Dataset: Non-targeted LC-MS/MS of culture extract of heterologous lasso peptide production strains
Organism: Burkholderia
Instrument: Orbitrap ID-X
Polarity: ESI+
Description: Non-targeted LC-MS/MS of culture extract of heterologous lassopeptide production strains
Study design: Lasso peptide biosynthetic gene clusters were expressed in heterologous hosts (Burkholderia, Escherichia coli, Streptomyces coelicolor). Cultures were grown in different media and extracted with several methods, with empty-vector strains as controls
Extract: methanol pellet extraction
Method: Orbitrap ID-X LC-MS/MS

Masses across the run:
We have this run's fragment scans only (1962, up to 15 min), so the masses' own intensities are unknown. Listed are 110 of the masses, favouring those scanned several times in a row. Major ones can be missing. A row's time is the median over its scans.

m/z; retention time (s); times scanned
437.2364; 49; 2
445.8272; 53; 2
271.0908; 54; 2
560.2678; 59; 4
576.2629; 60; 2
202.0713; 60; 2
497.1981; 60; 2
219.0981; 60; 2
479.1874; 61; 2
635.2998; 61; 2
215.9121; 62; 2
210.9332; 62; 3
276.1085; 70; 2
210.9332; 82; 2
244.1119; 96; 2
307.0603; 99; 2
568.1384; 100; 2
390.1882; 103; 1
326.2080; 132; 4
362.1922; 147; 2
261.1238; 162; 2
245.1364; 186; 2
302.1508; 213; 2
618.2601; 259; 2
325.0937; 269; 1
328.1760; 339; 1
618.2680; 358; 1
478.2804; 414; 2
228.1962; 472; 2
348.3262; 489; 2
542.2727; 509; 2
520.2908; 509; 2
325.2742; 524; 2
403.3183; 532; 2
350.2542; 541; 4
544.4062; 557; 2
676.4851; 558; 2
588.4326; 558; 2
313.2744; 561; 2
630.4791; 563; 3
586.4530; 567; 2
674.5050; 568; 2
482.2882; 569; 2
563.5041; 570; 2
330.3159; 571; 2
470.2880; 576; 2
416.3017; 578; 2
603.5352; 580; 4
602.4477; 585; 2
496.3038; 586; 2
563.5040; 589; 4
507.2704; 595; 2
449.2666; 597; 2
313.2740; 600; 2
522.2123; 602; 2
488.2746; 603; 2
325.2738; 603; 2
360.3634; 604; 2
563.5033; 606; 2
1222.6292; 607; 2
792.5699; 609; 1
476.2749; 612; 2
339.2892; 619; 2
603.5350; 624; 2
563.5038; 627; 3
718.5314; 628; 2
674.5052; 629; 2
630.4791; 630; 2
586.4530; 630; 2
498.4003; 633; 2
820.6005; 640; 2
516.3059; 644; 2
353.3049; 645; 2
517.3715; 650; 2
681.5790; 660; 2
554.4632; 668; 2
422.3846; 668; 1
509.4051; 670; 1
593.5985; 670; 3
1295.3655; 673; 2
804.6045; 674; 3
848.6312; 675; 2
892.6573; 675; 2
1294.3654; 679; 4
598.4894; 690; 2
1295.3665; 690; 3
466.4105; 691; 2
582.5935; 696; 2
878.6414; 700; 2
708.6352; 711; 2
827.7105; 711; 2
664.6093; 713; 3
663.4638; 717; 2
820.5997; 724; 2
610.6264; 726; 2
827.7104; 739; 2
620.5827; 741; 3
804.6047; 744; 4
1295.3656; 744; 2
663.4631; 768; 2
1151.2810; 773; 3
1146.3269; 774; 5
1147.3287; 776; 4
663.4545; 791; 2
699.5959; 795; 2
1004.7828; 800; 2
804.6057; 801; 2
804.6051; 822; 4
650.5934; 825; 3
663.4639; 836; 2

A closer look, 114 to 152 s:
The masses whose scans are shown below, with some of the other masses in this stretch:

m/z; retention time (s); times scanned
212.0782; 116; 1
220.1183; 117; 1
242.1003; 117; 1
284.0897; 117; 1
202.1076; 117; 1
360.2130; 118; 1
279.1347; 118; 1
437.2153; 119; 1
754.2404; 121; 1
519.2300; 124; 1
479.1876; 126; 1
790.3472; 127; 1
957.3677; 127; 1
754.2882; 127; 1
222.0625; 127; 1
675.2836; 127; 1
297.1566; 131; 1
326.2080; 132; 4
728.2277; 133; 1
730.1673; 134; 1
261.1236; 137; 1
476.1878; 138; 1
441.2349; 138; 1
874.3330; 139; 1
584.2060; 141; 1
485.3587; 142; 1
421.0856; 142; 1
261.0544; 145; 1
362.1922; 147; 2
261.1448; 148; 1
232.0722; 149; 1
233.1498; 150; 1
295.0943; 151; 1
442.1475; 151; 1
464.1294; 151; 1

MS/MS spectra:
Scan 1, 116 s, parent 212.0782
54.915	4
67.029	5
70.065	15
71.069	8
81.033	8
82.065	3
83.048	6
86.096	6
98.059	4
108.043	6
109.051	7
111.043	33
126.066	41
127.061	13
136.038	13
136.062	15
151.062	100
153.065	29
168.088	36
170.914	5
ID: Peaks explained: 151.062 C6H7N4O+, 126.066 C5H8N3O+. Likely formula C7H9N5O3 ([M+H]+, ion C7H10N5O3+). (p = 0.91)

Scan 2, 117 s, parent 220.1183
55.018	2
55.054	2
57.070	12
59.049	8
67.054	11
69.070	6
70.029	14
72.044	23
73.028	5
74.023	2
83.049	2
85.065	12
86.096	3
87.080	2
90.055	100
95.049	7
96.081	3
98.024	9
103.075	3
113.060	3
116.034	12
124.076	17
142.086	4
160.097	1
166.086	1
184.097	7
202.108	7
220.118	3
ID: Fragment formulas: 124.076 C7H10NO+, 90.055 C3H8NO2+, 72.044 C3H6NO+, 70.029 C3H4NO+. pantothenic acid, C9H17NO5, [M+H]+, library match (level 2). SMILES CC(C)(CO)C(O)C(=O)NCCC(=O)O

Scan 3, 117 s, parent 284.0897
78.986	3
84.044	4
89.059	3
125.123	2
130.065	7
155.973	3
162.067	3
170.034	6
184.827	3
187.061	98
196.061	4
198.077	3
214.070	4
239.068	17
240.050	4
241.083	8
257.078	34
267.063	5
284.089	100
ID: Losses from the precursor: HCN to 257.078, CH3NO to 239.068. The ion is C14H15NNaO4+. This ion alone may not settle the call.

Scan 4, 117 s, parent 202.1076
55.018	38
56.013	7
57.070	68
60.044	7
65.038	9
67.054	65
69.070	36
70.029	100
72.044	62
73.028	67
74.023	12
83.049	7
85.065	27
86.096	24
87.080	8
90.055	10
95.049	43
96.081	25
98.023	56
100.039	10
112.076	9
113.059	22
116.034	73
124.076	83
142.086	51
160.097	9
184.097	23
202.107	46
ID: Comes out with scan 2, and the two masses fit one molecule, C9H17NO5, as [M+H]+ there and [M+H-H2O]+ here. That would make the ion C9H16NO4+.

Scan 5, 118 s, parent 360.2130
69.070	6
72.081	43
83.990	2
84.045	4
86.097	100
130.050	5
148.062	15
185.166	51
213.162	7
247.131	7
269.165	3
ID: Assigned product ions: 130.050 C5H8NO3+, 86.097 C5H12N+, 84.045 C4H6NO+, 72.081 C4H10N+, 69.070 C5H9+. Likely formula C16H29N3O6 ([M+H]+, ion C16H30N3O6+). (p = 1.00). Class: Polypeptides.
Structure candidates for C16H29N3O6 [M+H]+, most likely first: Ile-Val-Glu, CCC(C)C(N)C(=O)NC(C(=O)NC(CCC(=O)O)C(=O)O)C(C)C 48%; Leu-Val-Glu, CC(C)CC(N)C(=O)NC(C(=O)NC(CCC(=O)O)C(=O)O)C(C)C 6%; Val-Ile-Glu, CCC(C)C(NC(=O)C(N)C(C)C)C(=O)NC(CCC(=O)O)C(=O)O 4%; not listed 42%

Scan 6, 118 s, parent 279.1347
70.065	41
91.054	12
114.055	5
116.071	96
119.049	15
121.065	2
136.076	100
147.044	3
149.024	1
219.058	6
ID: Characteristic ions: 136.076 tyrosine immonium, 91.054 benzyl/tropylium, 70.065 pyrrolinium (proline/pyrrolidine immonium). Neutral formula C14H18N2O4 ([M+H]+); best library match tyrosyl-proline, SMILES NC(Cc1ccc(O)cc1)C(=O)N1CCCC1C(=O)O.

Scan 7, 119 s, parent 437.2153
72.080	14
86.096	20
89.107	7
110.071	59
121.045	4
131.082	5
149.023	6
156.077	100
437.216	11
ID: Fragments: 156.077 C6H10N3O2+, 110.071 C5H8N3+, 86.096 C5H12N+, 72.080 C4H10N+. The ion is C19H29N6O6+. (p = 0.96) Class: Polypeptides.

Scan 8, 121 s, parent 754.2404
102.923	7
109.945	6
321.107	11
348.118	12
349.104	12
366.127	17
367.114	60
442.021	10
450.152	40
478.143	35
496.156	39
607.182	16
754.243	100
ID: [M+Na]+ of C30H37N9O13; best candidate, uncertain: N=c1nc(O)c2c([nH]1)NCC(CNc1ccc(C(=O)NC(CCC(=O)NC(CCC(=O)NC(CCC(=O)O)C(=O)O)C(=O)O)C(=O)O)cc1)N2C=O. (p = 0.56).
Structure candidates for C30H37N9O13 [M+Na]+, most likely first: N=c1nc(O)c2c([nH]1)NCC(CNc1ccc(C(=O)NC(CCC(=O)NC(CCC(=O)NC(CCC(=O)O)C(=O)O)C(=O)O)C(=O)O)cc1)N2C=O 56%; not listed 44%

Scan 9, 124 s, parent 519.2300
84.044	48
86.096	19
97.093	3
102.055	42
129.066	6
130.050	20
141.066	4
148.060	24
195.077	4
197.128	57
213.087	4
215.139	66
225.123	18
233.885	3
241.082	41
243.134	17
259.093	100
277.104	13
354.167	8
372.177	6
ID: Likely formula C21H34N4O11 ([M+H]+, ion C21H35N4O11+). (p = 0.99).
Structure candidates for C21H34N4O11 [M+H]+, most likely first: CC(C)CC(NC(=O)C(N)CCC(=O)O)C(=O)NC(CCC(=O)O)C(=O)NC(CCC(=O)O)C(=O)O (in silico) 15%; not listed 85%

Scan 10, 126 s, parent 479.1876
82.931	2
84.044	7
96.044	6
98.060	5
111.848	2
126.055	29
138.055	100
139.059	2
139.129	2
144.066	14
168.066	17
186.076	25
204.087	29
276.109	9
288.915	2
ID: Fragment formulas: 204.087 C8H14NO5+, 186.076 C8H12NO4+, 168.066 C8H10NO3+, 144.066 C6H10NO3+, 138.055 C7H8NO2+, 126.055 C6H8NO2+. The ion is C19H31N2O12+. (p = 1.00) Class: Organooxygen compounds.

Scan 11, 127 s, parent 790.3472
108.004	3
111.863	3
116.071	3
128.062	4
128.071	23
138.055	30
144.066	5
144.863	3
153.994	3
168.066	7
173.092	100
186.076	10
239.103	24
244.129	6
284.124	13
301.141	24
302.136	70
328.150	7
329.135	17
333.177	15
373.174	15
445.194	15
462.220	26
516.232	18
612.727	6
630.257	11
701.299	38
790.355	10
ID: Peaks explained: 701.299 C29H45N6O14+, 302.136 C13H16N7O2+, 173.092 C7H13N2O3+. [M+H]+ of C32H51N7O16; a weak lead is CC(=O)NC1C2OCC(O2)C(O)C1OC(C)C(=O)NC(C)C(=O)NC(CCC(=O)NC(CCCC(N)C(=O)O)C(=O)NC(C)C(=O)NC(C)C(=O)O)C(=O)O or something close to it. (p = 0.51). Class: Carboxylic acids and derivatives.
Structure candidates, most likely first: CC(=O)NC1C2OCC(O2)C(O)C1OC(C)C(=O)NC(C)C(=O)NC(CCC(=O)NC(CCCC(N)C(=O)O)C(=O)NC(C)C(=O)NC(C)C(=O)O)C(=O)O as [M+H]+ 6%; CC(=O)NC1C(O)OC(CO)C(O)C1OC(C)C(=O)NC(C)C(=O)NC(CCC(=O)NC(CCCC(N)C(=O)O)C(=O)NC(C)C(=O)NC(C)C(=O)O)C(=O)O as [M+H-H2O]+ 4%; not listed 90%

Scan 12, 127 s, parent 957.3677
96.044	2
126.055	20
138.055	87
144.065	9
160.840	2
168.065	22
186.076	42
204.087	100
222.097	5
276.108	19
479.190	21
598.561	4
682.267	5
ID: Assigned ions: 276.108 C11H18NO7+, 204.087 C8H14NO5+, 186.076 C8H12NO4+, 168.065 C8H10NO3+, 138.055 C7H8NO2+, 126.055 C6H8NO2+. The ion is C38H61N4O24+. (p = 0.90). Class: Organooxygen compounds.
Structure candidates, most likely first: CC(=O)NC1C(OC2C(CO)OC(OC3C(CO)OC(OC4C5COC(O5)C(NC(C)=O)C4OC(C)C(=O)O)C(NC(C)=O)C3O)C(NC(C)=O)C2OC(C)C(=O)O)OC(CO)C(O)C1O as [M+H]+ 27%; opyranose, CC(=O)NC1C(OC2C(CO)OC(OC3C(CO)OC(OC4C(CO)OC(O)C(NC(C)=O)C4OC(C)C(=O)O)C(NC(C)=O)C3O)C(NC(C)=O)C2OC(C)C(=O)O)OC(CO)C(O)C1O as [M+H-H2O]+ 11%; CC(=O)NC1C(O)OC(CO)C(OC2OC(CO)C(OC3OC(CO)C(OC4OC(CO)C(O)C(OC(C)C(=O)O)C4NC(C)=O)C(O)C3NC(C)=O)C(OC(C)C(=O)O)C2NC(C)=O)C1O as [M+H-H2O]+ 8%; not listed 54%

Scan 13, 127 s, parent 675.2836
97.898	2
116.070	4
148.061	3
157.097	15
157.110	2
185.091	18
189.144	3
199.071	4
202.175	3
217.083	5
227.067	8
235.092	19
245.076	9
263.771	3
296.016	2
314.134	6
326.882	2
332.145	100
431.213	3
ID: Likely formula C27H42N6O14 ([M+H]+, ion C27H43N6O14+). (p = 0.96) Class: Polypeptides.

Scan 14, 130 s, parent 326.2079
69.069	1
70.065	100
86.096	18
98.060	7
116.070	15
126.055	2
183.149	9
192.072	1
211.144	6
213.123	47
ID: Fragment formulas: 213.123 C10H17N2O3+, 70.065 C4H8N+. [M+H]+ of C16H27N3O4; a weak lead is Ile-Pro-Pro, CCC(C)C(N)C(=O)N1CCCC1C(=O)N1CCCC1C(=O)O or something close to it. (p = 0.57) Class: Polypeptides.

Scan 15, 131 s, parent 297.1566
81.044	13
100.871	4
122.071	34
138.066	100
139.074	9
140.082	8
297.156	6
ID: Tentative formulas, best first: C13H21N4O4+ 0.58. The first would be C13H20N4O4 as [M+H]+. Under C13H21N4O4+: fragment formulas: 140.082 C6H10N3O+, 138.066 C6H8N3O+, 122.071 C6H8N3+, 81.044 C4H5N2+. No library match.

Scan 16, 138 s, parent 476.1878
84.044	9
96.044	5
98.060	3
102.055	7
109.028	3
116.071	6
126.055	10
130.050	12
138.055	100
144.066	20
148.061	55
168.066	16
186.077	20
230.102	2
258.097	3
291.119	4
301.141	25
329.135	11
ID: Assigned ions: 186.077 C8H12NO4+, 148.061 C5H10NO4+, 144.066 C6H10NO3+, 138.055 C7H8NO2+. C19H29N3O11, seen as [M+H]+. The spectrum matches (anNAM)-Ae, CC(=O)NC1C2OCC(O2)C(O)C1OC(C)C(=O)NC(C)C(=O)NC(CCC(=O)O)C(=O)O (MSI level 2). (Organic acids and derivatives / Carboxylic acids and derivatives)

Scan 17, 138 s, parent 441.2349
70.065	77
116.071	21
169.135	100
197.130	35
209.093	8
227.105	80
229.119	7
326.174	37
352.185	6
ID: Assigned product ions: 352.185 C17H26N3O5+, 116.071 C5H10NO2+, 70.065 C4H8N+. Likely formula C20H32N4O7 ([M+H]+, ion C20H33N4O7+). (p = 0.97). Class: Polypeptides.
Structure candidates for C20H32N4O7 [M+H]+, most likely first: CC(C)C(NC(=O)C1CCCN1)C(=O)NC(CCC(=O)O)C(=O)N1CCCC1C(=O)O (in silico) 22%; not listed 78%

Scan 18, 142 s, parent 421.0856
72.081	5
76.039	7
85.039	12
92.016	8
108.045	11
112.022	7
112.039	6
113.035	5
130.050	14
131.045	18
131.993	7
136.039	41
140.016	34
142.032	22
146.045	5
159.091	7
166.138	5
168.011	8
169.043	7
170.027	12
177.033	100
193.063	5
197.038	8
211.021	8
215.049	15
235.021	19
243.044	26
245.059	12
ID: Tentative formulas, best first: C22H17N2O5S+ 0.65. The first would be C22H16N2O5S as [M+H]+. Under C22H17N2O5S+: assigned ions: 142.032 C6H8NOS+, 140.016 C6H6NOS+, 136.039 C7H6NO2+, 131.045 C4H7N2O3+. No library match.

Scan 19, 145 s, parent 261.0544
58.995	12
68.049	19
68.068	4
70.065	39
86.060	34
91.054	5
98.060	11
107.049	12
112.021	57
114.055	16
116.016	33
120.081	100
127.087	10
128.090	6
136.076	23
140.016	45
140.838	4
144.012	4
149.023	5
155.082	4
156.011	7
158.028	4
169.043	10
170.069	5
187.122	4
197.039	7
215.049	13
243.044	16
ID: Assigned ions: 140.016 C6H6NOS+, 120.081 C8H10N+, 112.021 C5H6NS+. Likely formula C9H12N2O5S ([M+H]+, ion C9H13N2O5S+). (p = 0.82)

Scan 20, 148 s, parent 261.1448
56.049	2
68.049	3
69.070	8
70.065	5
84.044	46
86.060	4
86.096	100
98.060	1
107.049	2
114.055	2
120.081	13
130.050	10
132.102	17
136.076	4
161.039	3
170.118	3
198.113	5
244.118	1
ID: Assigned product ions: 198.113 C10H16NO3+, 132.102 C6H14NO2+, 130.050 C5H8NO3+, 86.096 C5H12N+, 86.060 C4H8NO+, 84.044 C4H6NO+. Formula C11H20N2O5, ion [M+H]+. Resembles gamma-Glutamylleucine (C(CC(N)C(=O)O)C(O)=NC(CC(C)C)C(=O)O) but not peak for peak; possibly an isomer.

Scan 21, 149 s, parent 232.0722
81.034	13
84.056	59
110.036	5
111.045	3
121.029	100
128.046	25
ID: Peaks explained: 128.046 C4H6N3O2+, 121.029 C7H5O2+, 84.056 C3H6N3+. Likely formula C11H9N3O3 ([M+H]+, ion C11H10N3O3+). (p = 0.76)

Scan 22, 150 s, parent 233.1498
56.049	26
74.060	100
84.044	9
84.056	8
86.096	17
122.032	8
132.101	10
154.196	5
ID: The ion is C10H21N2O4+. (p = 1.00) Class: Carboxylic acids and derivatives.

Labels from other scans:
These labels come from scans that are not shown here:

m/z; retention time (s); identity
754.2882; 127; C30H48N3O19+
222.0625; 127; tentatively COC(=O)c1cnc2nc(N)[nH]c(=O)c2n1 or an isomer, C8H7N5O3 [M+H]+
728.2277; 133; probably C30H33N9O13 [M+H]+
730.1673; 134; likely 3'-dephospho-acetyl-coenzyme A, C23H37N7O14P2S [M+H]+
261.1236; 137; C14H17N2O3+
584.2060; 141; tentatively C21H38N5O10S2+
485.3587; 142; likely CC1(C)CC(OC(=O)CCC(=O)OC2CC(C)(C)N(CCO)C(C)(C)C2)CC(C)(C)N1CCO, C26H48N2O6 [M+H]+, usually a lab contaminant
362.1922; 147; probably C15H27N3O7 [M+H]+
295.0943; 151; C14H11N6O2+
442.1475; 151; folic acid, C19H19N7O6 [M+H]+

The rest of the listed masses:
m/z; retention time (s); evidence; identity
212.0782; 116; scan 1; probably C7H9N5O3 [M+H]+
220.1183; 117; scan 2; putatively pantothenic acid, C9H17NO5 [M+H]+
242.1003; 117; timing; probably [M+Na]+ of the molecule that gives 220.1183 (putatively pantothenic acid)
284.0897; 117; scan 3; probably C14H15NNaO4+
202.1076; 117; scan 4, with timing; probably [M+H-H2O]+ of the molecule that gives 220.1183 (putatively pantothenic acid)
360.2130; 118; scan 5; probably C16H29N3O6 [M+H]+
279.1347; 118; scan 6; putatively tyrosyl-proline, C14H18N2O4 [M+H]+
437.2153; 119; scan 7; C19H29N6O6+
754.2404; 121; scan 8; tentatively N=c1nc(O)c2c([nH]1)NCC(CNc1ccc(C(=O)NC(CCC(=O)NC(CCC(=O)NC(CCC(=O)O)C(=O)O)C(=O)O)C(=O)O)cc1)N2C=O, C30H37N9O13 [M+Na]+
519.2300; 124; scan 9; probably C21H34N4O11 [M+H]+
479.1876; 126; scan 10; C19H31N2O12+
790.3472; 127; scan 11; tentatively CC(=O)NC1C2OCC(O2)C(O)C1OC(C)C(=O)NC(C)C(=O)NC(CCC(=O)NC(CCCC(N)C(=O)O)C(=O)NC(C)C(=O)NC(C)C(=O)O)C(=O)O or an isomer, C32H51N7O16 [M+H]+
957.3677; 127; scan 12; C38H61N4O24+
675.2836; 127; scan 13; probably C27H42N6O14 [M+H]+
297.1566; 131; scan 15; no label
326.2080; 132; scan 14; tentatively Ile-Pro-Pro or an isomer, C16H27N3O4 [M+H]+
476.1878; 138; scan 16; putatively (anNAM)-Ae, C19H29N3O11 [M+H]+
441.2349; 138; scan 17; probably C20H32N4O7 [M+H]+
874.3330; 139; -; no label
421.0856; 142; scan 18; no label
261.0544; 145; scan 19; probably C9H12N2O5S [M+H]+
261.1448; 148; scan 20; tentatively gamma-Glutamylleucine or an isomer, C11H20N2O5 [M+H]+
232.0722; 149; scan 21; probably C11H9N3O3 [M+H]+
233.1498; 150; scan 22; C10H21N2O4+
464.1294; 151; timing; probably [M+Na]+ of the molecule that gives 442.1475 (folic acid)

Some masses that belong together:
- At 117 s, 3 masses probably come from one molecule, putatively pantothenic acid (C9H17NO5): 220.1183 [M+H]+, 242.1003 [M+Na]+ and 202.1076 [M+H-H2O]+.
- At 151 s, 2 masses probably come from one molecule, folic acid (C19H19N7O6): 442.1475 [M+H]+ and 464.1294 [M+Na]+.